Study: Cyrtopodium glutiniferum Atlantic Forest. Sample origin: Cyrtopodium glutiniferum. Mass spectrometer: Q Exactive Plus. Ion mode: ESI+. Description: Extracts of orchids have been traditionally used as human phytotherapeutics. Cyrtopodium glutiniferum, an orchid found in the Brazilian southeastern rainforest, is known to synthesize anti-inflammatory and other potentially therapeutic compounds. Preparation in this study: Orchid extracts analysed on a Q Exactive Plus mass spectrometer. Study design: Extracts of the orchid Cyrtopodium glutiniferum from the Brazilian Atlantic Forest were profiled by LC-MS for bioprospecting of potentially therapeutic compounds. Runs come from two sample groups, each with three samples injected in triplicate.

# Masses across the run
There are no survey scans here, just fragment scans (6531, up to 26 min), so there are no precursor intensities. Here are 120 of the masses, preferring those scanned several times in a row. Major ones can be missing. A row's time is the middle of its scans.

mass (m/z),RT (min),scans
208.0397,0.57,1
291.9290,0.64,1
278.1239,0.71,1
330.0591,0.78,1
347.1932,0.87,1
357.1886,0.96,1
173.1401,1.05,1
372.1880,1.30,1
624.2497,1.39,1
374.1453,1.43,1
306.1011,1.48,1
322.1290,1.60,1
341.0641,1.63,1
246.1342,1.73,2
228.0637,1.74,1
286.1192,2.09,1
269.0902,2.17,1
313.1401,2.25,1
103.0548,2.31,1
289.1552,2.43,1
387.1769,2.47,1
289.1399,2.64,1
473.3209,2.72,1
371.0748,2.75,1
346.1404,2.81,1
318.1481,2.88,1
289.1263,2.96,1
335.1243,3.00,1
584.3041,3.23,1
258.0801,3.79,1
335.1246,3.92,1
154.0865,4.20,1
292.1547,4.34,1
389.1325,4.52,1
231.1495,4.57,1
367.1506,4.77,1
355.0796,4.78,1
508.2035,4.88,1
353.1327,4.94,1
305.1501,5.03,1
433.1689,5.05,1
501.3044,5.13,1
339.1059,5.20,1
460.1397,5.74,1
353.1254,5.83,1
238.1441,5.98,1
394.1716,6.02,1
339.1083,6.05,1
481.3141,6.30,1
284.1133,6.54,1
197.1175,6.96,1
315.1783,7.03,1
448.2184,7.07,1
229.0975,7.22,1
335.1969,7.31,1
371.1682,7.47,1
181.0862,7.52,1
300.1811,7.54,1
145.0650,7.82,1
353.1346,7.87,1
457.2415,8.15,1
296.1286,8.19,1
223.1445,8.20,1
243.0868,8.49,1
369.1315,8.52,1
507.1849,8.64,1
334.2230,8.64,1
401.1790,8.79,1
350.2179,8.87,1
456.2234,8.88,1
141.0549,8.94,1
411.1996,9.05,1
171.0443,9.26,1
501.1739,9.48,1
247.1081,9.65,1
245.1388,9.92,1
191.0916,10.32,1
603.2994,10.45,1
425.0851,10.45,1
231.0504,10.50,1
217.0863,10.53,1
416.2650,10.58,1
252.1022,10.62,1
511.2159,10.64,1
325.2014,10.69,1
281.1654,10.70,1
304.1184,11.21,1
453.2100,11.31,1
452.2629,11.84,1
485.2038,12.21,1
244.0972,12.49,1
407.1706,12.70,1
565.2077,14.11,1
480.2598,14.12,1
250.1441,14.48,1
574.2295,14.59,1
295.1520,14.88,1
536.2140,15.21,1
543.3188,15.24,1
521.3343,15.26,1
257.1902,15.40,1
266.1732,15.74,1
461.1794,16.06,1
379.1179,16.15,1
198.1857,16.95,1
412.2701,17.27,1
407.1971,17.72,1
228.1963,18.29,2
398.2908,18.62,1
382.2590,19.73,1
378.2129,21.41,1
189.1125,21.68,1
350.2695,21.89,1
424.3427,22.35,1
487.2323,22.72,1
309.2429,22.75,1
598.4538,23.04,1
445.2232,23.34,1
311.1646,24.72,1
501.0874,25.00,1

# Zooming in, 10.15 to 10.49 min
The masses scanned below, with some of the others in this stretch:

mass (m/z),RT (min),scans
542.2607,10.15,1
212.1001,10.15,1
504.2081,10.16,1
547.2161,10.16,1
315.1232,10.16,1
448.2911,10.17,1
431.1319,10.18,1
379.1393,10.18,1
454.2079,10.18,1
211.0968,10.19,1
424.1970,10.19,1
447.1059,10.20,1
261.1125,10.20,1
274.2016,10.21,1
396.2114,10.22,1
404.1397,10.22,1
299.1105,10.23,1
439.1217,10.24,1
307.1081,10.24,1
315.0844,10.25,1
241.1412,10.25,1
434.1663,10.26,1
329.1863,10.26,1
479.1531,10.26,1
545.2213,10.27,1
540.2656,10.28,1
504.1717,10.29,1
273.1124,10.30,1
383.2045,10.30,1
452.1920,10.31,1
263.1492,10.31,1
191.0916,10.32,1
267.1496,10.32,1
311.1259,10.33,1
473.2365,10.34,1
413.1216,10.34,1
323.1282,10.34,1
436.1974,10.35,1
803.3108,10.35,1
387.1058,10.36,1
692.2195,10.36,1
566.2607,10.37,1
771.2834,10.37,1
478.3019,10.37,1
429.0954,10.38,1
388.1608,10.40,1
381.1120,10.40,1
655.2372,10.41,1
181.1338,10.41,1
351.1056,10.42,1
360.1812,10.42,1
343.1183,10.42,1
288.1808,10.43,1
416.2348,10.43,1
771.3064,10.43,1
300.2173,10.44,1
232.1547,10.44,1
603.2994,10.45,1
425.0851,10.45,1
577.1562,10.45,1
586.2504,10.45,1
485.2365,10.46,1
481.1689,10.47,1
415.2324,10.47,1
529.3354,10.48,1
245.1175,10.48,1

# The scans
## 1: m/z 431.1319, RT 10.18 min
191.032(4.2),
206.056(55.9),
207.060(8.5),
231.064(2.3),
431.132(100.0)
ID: Likely formula C20H24O9 ([M+Na]+, ion C20H24NaO9+). (p = 0.99).
Peak formulas, by exact mass: 191.032 C8H8NaO4+; 206.056 C9H11NaO4+•; 231.064 C11H12NaO4+; 431.132 precursor
Chance of each structure for C20H24O9 [M+Na]+: COc1cc(C(=O)C(CO)Oc2c(OC)cc(CO)cc2OC)cc(OC)c1O (in silico): 0.14; none of these: 0.86

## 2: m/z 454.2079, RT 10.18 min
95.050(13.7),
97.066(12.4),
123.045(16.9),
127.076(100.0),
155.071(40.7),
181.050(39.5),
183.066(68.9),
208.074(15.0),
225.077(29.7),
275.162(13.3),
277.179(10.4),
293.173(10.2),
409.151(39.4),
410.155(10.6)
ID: Likely formula C22H28O9 ([M+NH4]+, ion C22H32NO9+). (p = 0.91).
Peak formulas, by exact mass: 95.050 C6H7O+; 97.066 C6H9O+; 123.045 C7H7O2+; 127.076 C7H11O2+; 155.071 C8H11O3+; 181.050 C9H9O4+; 183.066 C9H11O4+; 208.074 C11H12O4+•; 225.077 C11H13O5+; 409.151 C20H25O9+

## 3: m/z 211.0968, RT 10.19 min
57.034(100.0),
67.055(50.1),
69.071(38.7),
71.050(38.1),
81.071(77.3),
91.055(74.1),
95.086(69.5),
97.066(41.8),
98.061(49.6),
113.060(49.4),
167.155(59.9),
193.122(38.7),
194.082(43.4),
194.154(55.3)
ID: Likely formula C11H14O4 ([M+H]+, ion C11H15O4+). (p = 0.73).
Peak formulas, by exact mass: 57.034 C3H5O+; 67.055 C5H7+; 69.071 C5H9+; 71.050 C4H7O+; 81.071 C6H9+; 91.055 C7H7+; 95.086 C7H11+; 97.066 C6H9O+; 113.060 C6H9O2+

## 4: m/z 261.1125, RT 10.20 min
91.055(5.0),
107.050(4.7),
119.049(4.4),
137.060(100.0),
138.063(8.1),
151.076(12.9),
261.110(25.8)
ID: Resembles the [M+H]+ spectrum of Dihydroresveratrol (Oc1ccc(CCc2cc(O)cc(O)c2)cc1, m/z 231.1016); the precursor differs by +CH2O. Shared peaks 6, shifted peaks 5. So [M+H]+ of C15H16O4. The scaffold is a hypothesis.
Peak formulas, by exact mass: 91.055 C7H7+; 107.050 C7H7O+; 119.049 C8H7O+; 137.060 C8H9O2+; 151.076 C9H11O2+

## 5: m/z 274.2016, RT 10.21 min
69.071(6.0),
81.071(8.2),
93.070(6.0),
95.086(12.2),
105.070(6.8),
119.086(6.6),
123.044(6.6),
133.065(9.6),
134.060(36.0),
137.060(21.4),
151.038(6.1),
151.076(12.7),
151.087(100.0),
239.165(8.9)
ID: Tentative composition C14H28NO4+. Another ion of the same compound would help confirm this. Some main peaks are unassigned, so the spectrum may be mixed.

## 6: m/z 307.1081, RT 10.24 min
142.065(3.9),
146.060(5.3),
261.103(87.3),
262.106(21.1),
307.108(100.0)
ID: Likely formula C18H14N2O3 ([M+H]+, ion C18H15N2O3+). (p = 0.93).
Peak formulas, by exact mass: 142.065 C10H8N+; 146.060 C9H8NO+; 261.103 C17H13N2O+; 307.108 precursor

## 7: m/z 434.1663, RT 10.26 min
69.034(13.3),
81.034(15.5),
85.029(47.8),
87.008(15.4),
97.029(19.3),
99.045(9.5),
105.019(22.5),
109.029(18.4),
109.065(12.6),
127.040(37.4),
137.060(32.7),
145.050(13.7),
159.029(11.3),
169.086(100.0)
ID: Likely formula C18H24O11 ([M+NH4]+, ion C18H28NO11+). (p = 1.00).
Peak formulas, by exact mass: 69.034 C4H5O+; 81.034 C5H5O+; 85.029 C4H5O2+; 87.008 C3H3O3+; 97.029 C5H5O2+; 99.045 C5H7O2+; 105.019 C3H5O4+; 109.029 C6H5O2+; 109.065 C7H9O+; 127.040 C6H7O3+; 137.060 C8H9O2+; 145.050 C6H9O4+; 159.029 C6H7O5+; 169.086 C9H13O3+

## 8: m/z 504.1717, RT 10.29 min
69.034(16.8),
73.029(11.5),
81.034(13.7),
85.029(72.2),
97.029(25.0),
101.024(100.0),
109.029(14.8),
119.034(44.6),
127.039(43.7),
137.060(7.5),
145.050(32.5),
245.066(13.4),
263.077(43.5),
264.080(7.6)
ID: Likely formula C21H26O13 ([M+NH4]+, ion C21H30NO13+). (p = 0.96).
Peak formulas, by exact mass: 69.034 C4H5O+; 73.029 C3H5O2+; 81.034 C5H5O+; 85.029 C4H5O2+; 97.029 C5H5O2+; 101.024 C4H5O3+; 109.029 C6H5O2+; 119.034 C4H7O4+; 127.039 C6H7O3+; 137.060 C8H9O2+; 145.050 C6H9O4+; 263.077 C10H15O8+

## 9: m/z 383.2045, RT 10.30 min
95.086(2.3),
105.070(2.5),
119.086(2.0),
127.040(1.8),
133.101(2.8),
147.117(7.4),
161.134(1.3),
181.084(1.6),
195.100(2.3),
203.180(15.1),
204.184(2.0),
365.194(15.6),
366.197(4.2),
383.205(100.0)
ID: Likely formula C18H32O7 ([M+Na]+, ion C18H32NaO7+). (p = 0.98).
Peak formulas, by exact mass: 95.086 C7H11+; 105.070 C8H9+; 119.086 C9H11+; 127.040 C6H7O3+; 133.101 C10H13+; 147.117 C11H15+; 161.134 C12H17+; 181.084 C8H14NaO3+; 195.100 C9H16NaO3+; 203.180 C15H23+; 365.194 C18H30NaO6+; 383.205 precursor

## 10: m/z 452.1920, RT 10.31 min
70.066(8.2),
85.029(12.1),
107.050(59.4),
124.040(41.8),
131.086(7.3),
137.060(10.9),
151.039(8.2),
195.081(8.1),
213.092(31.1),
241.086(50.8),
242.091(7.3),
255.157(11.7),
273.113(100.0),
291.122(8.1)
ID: The ion is C22H30NO9+. (p = 0.97).
Peak formulas, by exact mass: 85.029 C4H5O2+; 107.050 C7H7O+; 131.086 C10H11+; 137.060 C8H9O2+; 151.039 C8H7O3+; 195.081 C14H11O+; 213.092 C14H13O2+; 241.086 C15H13O3+; 273.113 C16H17O4+

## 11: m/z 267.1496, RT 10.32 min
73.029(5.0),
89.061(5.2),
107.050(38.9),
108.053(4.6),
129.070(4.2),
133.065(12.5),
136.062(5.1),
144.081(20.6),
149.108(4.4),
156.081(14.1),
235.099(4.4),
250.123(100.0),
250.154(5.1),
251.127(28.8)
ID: The ion is C17H19N2O+. (p = 1.00). Likely class: Indoles and derivatives.
Peak formulas, by exact mass: 107.050 C7H7O+; 129.070 C10H9+; 133.065 C9H9O+; 144.081 C10H10N+; 149.108 C9H13N2+; 156.081 C11H10N+; 250.123 C17H16NO+

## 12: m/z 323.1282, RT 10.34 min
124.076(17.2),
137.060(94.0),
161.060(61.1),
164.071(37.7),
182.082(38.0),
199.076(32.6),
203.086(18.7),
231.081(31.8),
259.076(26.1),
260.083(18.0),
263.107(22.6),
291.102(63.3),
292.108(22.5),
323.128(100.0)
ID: The ion is C20H19O4+. (p = 1.00).
Peak formulas, by exact mass: 137.060 C8H9O2+; 161.060 C10H9O2+; 199.076 C13H11O2+; 203.086 C16H11+; 231.081 C17H11O+; 259.076 C18H11O2+; 263.107 C18H15O2+; 291.102 C19H15O3+; 323.128 precursor

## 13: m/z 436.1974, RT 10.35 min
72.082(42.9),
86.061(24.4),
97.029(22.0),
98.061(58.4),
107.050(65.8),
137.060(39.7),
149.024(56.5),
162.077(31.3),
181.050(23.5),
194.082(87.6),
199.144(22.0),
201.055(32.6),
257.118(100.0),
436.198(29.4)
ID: The ion is C22H30NO8+. (p = 0.96).
Peak formulas, by exact mass: 97.029 C5H5O2+; 107.050 C7H7O+; 137.060 C8H9O2+; 149.024 C8H5O3+; 162.077 C6H12NO4+; 181.050 C9H9O4+; 194.082 C10H12NO3+; 201.055 C12H9O3+; 257.118 C16H17O3+; 436.198 precursor

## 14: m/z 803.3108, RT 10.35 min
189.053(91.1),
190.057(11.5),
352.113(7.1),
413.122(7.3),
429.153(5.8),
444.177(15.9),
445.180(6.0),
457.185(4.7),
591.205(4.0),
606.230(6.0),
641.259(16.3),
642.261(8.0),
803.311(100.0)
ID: Likely formula C38H52O17 ([M+Na]+, ion C38H52NaO17+). (p = 0.98). Likely class: Lignan glycosides.
Peak formulas, by exact mass: 189.053 C9H10NaO3+; 413.122 C20H22NaO8+; 444.177 C22H29NaO8+•; 457.185 C23H30NaO8+; 641.259 C32H42NaO12+; 803.311 precursor
Chance of each structure for C38H52O17 [M+Na]+: COc1cc(C(O)C(CO)Oc2c(OC)cc(CC(CO)C(CO)Cc3cc(OC)c(OC4OC(CO)C(O)C(O)C4O)c(OC)c3)cc2OC)ccc1O (in silico): 0.14; none of these: 0.86

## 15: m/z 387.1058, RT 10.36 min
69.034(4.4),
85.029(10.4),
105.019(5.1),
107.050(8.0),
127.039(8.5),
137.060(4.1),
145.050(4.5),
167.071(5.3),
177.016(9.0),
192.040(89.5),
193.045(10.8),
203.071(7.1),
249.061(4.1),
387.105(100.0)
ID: Likely formula C18H20O8 ([M+Na]+, ion C18H20NaO8+). (p = 0.92).
Peak formulas, by exact mass: 69.034 C4H5O+; 85.029 C4H5O2+; 105.019 C3H5O4+; 107.050 C7H7O+; 127.039 C6H7O3+; 137.060 C8H9O2+; 145.050 C6H9O4+; 167.071 C9H11O3+; 177.016 C7H6NaO4+; 192.040 C8H9NaO4+•; 203.071 C12H11O3+; 249.061 C9H13O8+; 387.105 precursor

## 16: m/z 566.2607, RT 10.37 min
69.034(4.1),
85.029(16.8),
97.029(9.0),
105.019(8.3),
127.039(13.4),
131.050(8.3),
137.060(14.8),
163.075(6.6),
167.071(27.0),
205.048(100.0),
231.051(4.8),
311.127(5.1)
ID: Small ions: 127.039 C6H7O3+, 105.019 C3H5O4+, 97.029 C5H5O2+, 85.029 C4H5O2+.

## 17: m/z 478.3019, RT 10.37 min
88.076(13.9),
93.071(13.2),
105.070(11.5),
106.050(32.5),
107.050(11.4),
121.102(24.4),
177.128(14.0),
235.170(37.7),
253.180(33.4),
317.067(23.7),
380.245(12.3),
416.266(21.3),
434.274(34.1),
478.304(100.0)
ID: Tentative composition C23H44NO9+. This spectrum alone may not be enough to confirm it. (p = 0.72).
Peak formulas, by exact mass: 88.076 C4H10NO+; 93.071 C7H9+; 105.070 C8H9+; 106.050 C3H8NO3+; 107.050 C7H7O+; 121.102 C9H13+; 177.128 C12H17O+; 235.170 C15H23O2+; 380.245 C21H34NO5+; 416.266 C21H38NO7+; 478.304 precursor

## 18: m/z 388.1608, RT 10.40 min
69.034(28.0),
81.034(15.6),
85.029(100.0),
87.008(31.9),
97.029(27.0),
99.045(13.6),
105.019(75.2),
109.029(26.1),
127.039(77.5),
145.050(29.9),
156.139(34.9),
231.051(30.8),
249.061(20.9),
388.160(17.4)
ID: The ion is C17H26NO9+. (p = 1.00). Likely class: Organooxygen compounds.
Peak formulas, by exact mass: 69.034 C4H5O+; 81.034 C5H5O+; 85.029 C4H5O2+; 87.008 C3H3O3+; 97.029 C5H5O2+; 99.045 C5H7O2+; 105.019 C3H5O4+; 109.029 C6H5O2+; 127.039 C6H7O3+; 145.050 C6H9O4+; 156.139 C9H18NO+; 231.051 C9H11O7+; 249.061 C9H13O8+; 388.160 precursor

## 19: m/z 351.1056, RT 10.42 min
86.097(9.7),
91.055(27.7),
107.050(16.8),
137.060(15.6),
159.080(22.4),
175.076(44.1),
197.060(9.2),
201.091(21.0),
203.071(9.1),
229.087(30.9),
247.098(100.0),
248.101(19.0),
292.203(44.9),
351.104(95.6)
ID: Small ions: 107.050 C7H7O+, 91.055 C7H7+, 86.097 C5H12N+. Commonly read as 91.055 (benzyl or tropylium), though other structures fit.

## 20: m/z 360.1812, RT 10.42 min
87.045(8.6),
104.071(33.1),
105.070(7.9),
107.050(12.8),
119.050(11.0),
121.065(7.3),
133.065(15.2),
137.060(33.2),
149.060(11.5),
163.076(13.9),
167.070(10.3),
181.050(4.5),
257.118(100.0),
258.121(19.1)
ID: The ion is C20H26NO5+. (p = 0.96).
Peak formulas, by exact mass: 87.045 C4H7O2+; 105.070 C8H9+; 107.050 C7H7O+; 119.050 C8H7O+; 121.065 C8H9O+; 133.065 C9H9O+; 137.060 C8H9O2+; 149.060 C9H9O2+; 163.076 C10H11O2+; 167.070 C9H11O3+; 181.050 C9H9O4+; 257.118 C16H17O3+

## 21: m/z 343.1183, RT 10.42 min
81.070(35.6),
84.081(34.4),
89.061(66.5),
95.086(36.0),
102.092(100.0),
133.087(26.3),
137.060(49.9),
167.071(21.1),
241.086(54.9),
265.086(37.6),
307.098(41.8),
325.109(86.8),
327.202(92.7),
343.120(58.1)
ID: Precursor loses H2O to 325.109, 2 H2O to 307.098. Small ions: 133.087 C6H13O3+, 102.092 C5H12NO+, 95.086 C7H11+, 84.081 C5H10N+, 81.070 C6H9+. Commonly read as 133.087 (polyethylene glycol unit), 84.081 (lysine or pipecolate immonium), though other structures fit.

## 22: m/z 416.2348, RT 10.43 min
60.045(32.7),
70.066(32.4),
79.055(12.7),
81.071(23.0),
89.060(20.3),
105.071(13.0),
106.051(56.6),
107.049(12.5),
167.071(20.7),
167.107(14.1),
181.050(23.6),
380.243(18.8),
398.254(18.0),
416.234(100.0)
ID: Small ions: 107.049 C7H7O+, 106.051 C3H8NO3+, 105.071 C8H9+, 89.060 C4H9O2+, 81.071 C6H9+, 79.055 C6H7+. Commonly read as 89.060 (polyethylene glycol unit), though other structures fit.

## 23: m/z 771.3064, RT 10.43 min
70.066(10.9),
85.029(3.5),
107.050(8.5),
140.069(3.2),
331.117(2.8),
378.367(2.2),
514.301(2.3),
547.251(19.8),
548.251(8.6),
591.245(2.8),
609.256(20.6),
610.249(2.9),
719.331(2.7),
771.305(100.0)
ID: Precursor loses C6H10O5 to 609.256, C6H12O6 to 591.245. Small ions: 107.050 C7H7O+, 85.029 C4H5O2+, 70.066 C4H8N+. Commonly read as 70.066 (proline immonium), though other structures fit.

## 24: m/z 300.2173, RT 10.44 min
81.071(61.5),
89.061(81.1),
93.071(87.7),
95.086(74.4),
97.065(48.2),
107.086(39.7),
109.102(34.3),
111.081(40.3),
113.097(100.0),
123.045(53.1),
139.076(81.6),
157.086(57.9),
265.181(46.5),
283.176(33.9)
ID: Tentative composition C16H30NO4+. (p = 0.76).
Peak formulas, by exact mass: 81.071 C6H9+; 93.071 C7H9+; 95.086 C7H11+; 97.065 C6H9O+; 107.086 C8H11+; 109.102 C8H13+; 111.081 C7H11O+; 113.097 C7H13O+; 123.045 C7H7O2+; 139.076 C8H11O2+; 157.086 C8H13O3+; 265.181 C16H25O3+

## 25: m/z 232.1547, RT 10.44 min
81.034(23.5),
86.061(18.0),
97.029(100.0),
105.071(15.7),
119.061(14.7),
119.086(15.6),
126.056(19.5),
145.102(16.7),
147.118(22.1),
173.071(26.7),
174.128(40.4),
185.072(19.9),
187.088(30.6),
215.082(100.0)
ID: Likely formula C11H18O4 ([M+NH4]+, ion C11H22NO4+).

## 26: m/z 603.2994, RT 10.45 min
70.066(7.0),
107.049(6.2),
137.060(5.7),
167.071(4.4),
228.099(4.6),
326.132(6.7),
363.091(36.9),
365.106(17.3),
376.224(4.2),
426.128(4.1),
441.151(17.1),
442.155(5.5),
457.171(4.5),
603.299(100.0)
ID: Small ions: 167.071 C9H11O3+, 107.049 C7H7O+, 70.066 C4H8N+. Commonly read as 70.066 (proline immonium), though other structures fit.

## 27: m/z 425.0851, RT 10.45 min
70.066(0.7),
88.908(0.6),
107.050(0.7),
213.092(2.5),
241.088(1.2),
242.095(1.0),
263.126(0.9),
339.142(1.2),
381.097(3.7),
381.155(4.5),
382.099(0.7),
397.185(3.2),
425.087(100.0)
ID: Precursor loses CO2 to 381.097. Small ions: 107.050 C7H7O+, 70.066 C4H8N+.

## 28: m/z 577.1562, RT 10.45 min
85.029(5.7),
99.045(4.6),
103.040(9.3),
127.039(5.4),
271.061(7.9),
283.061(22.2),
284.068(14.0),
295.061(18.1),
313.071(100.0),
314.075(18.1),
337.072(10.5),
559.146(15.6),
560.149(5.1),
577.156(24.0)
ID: Tentatively Vitexin 6''-(3-hydroxy-3-methylglutarate), CC(O)(CC(=O)O)CC(=O)OCC1OC(c2c(O)cc(O)c3c(=O)cc(-c4ccc(O)cc4)oc23)C(O)C(O)C1O or a related isomer (C27H28O14, [M+H]+). (p = 0.51). Likely class: Flavonoids.
Peak formulas, by exact mass: 85.029 C4H5O2+; 99.045 C5H7O2+; 103.040 C4H7O3+; 127.039 C6H7O3+; 271.061 C15H11O5+; 283.061 C16H11O5+; 295.061 C17H11O5+; 313.071 C17H13O6+; 337.072 C19H13O6+; 559.146 C27H27O13+; 577.156 precursor
Chance of each structure for C27H28O14 [M+H]+: Vitexin 6''-(3-hydroxy-3-methylglutarate), CC(O)(CC(=O)O)CC(=O)OCC1OC(c2c(O)cc(O)c3c(=O)cc(-c4ccc(O)cc4)oc23)C(O)C(O)C1O: 0.34; none of these: 0.66

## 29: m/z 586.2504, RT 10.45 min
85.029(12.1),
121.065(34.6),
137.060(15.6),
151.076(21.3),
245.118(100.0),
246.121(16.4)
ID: Likely formula C27H36O13 ([M+NH4]+, ion C27H40NO13+). (p = 1.00). Likely class: Stilbenes.
Peak formulas, by exact mass: 85.029 C4H5O2+; 121.065 C8H9O+; 137.060 C8H9O2+; 151.076 C9H11O2+; 245.118 C15H17O3+

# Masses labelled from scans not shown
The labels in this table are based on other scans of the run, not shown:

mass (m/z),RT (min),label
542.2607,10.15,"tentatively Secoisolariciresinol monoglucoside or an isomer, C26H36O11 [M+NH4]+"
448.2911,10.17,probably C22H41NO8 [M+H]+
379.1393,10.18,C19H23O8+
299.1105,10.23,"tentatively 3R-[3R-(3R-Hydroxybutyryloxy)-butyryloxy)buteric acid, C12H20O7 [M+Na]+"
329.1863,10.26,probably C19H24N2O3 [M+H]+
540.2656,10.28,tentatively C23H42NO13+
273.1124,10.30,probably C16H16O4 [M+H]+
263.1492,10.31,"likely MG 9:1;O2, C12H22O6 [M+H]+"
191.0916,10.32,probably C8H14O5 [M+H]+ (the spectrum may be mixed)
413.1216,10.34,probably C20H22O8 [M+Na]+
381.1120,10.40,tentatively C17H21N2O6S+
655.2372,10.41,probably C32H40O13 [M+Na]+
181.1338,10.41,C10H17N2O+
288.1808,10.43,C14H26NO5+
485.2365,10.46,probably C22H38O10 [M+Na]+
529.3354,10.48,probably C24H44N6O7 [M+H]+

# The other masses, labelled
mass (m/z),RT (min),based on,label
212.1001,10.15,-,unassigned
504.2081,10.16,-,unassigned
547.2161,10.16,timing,probably [M+Na]+ of the molecule that gives 542.2607 (tentatively Secoisolariciresinol monoglucoside or an isomer)
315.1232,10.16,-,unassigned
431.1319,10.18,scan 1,probably C20H24O9 [M+Na]+
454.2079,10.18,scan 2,probably C22H28O9 [M+NH4]+
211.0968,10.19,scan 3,probably C11H14O4 [M+H]+
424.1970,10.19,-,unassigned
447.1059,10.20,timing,probably [M+K]+ of the molecule that gives 431.1319 (C20H24O9)
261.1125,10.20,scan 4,probably C15H16O4 [M+H]+
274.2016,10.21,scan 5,tentatively C14H28NO4+ (the spectrum may be mixed)
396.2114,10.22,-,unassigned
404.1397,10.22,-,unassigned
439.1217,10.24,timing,probably [M+Na]+ of the molecule that gives 434.1663 (C18H24O11)
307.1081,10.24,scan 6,probably C18H14N2O3 [M+H]+
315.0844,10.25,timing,probably [M+K]+ of the molecule that gives 299.1105 (C12H20O7)
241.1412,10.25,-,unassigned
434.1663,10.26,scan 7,probably C18H24O11 [M+NH4]+
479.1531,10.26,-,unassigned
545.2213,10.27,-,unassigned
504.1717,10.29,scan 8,probably C21H26O13 [M+NH4]+
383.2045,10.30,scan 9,probably C18H32O7 [M+Na]+
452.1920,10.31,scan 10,C22H30NO9+
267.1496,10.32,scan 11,C17H19N2O+
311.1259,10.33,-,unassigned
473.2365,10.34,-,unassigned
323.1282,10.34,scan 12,C20H19O4+
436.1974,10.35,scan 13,C22H30NO8+
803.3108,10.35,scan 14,probably C38H52O17 [M+Na]+
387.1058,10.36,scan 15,probably C18H20O8 [M+Na]+
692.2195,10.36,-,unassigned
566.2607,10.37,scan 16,unassigned
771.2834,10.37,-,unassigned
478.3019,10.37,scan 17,tentatively C23H44NO9+
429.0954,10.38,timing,probably [M+K]+ of the molecule that gives 413.1216 (C20H22O8)
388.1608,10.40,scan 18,C17H26NO9+
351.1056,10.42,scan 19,unassigned
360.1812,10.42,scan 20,C20H26NO5+
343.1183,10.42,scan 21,unassigned
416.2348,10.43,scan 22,unassigned
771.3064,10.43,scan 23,unassigned
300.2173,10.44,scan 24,tentatively C16H30NO4+
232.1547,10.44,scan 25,probably C11H18O4 [M+NH4]+
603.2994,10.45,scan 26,unassigned
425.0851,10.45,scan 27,unassigned
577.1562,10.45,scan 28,"tentatively Vitexin 6''-(3-hydroxy-3-methylglutarate) or an isomer, C27H28O14 [M+H]+"
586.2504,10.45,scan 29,probably C27H36O13 [M+NH4]+
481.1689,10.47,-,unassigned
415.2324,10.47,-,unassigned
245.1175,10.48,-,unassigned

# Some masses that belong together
- At 10.15 min, 2 masses probably come from one molecule, tentatively Secoisolariciresinol monoglucoside or an isomer (C26H36O11): 542.2607 [M+NH4]+ and 547.2161 [M+Na]+.
- At 10.18 min, 2 masses probably come from one molecule, C20H24O9: 431.1319 [M+Na]+ and 447.1059 [M+K]+.
- At 10.23 min, 2 masses probably come from one molecule, tentatively 3R-[3R-(3R-Hydroxybutyryloxy)-butyryloxy)buteric acid (C12H20O7): 299.1105 [M+Na]+ and 315.0844 [M+K]+.
- At 10.26 min, 2 masses probably come from one molecule, C18H24O11: 434.1663 [M+NH4]+ and 439.1217 [M+Na]+.
- At 10.34 min, 2 masses probably come from one molecule, C20H22O8: 413.1216 [M+Na]+ and 429.0954 [M+K]+.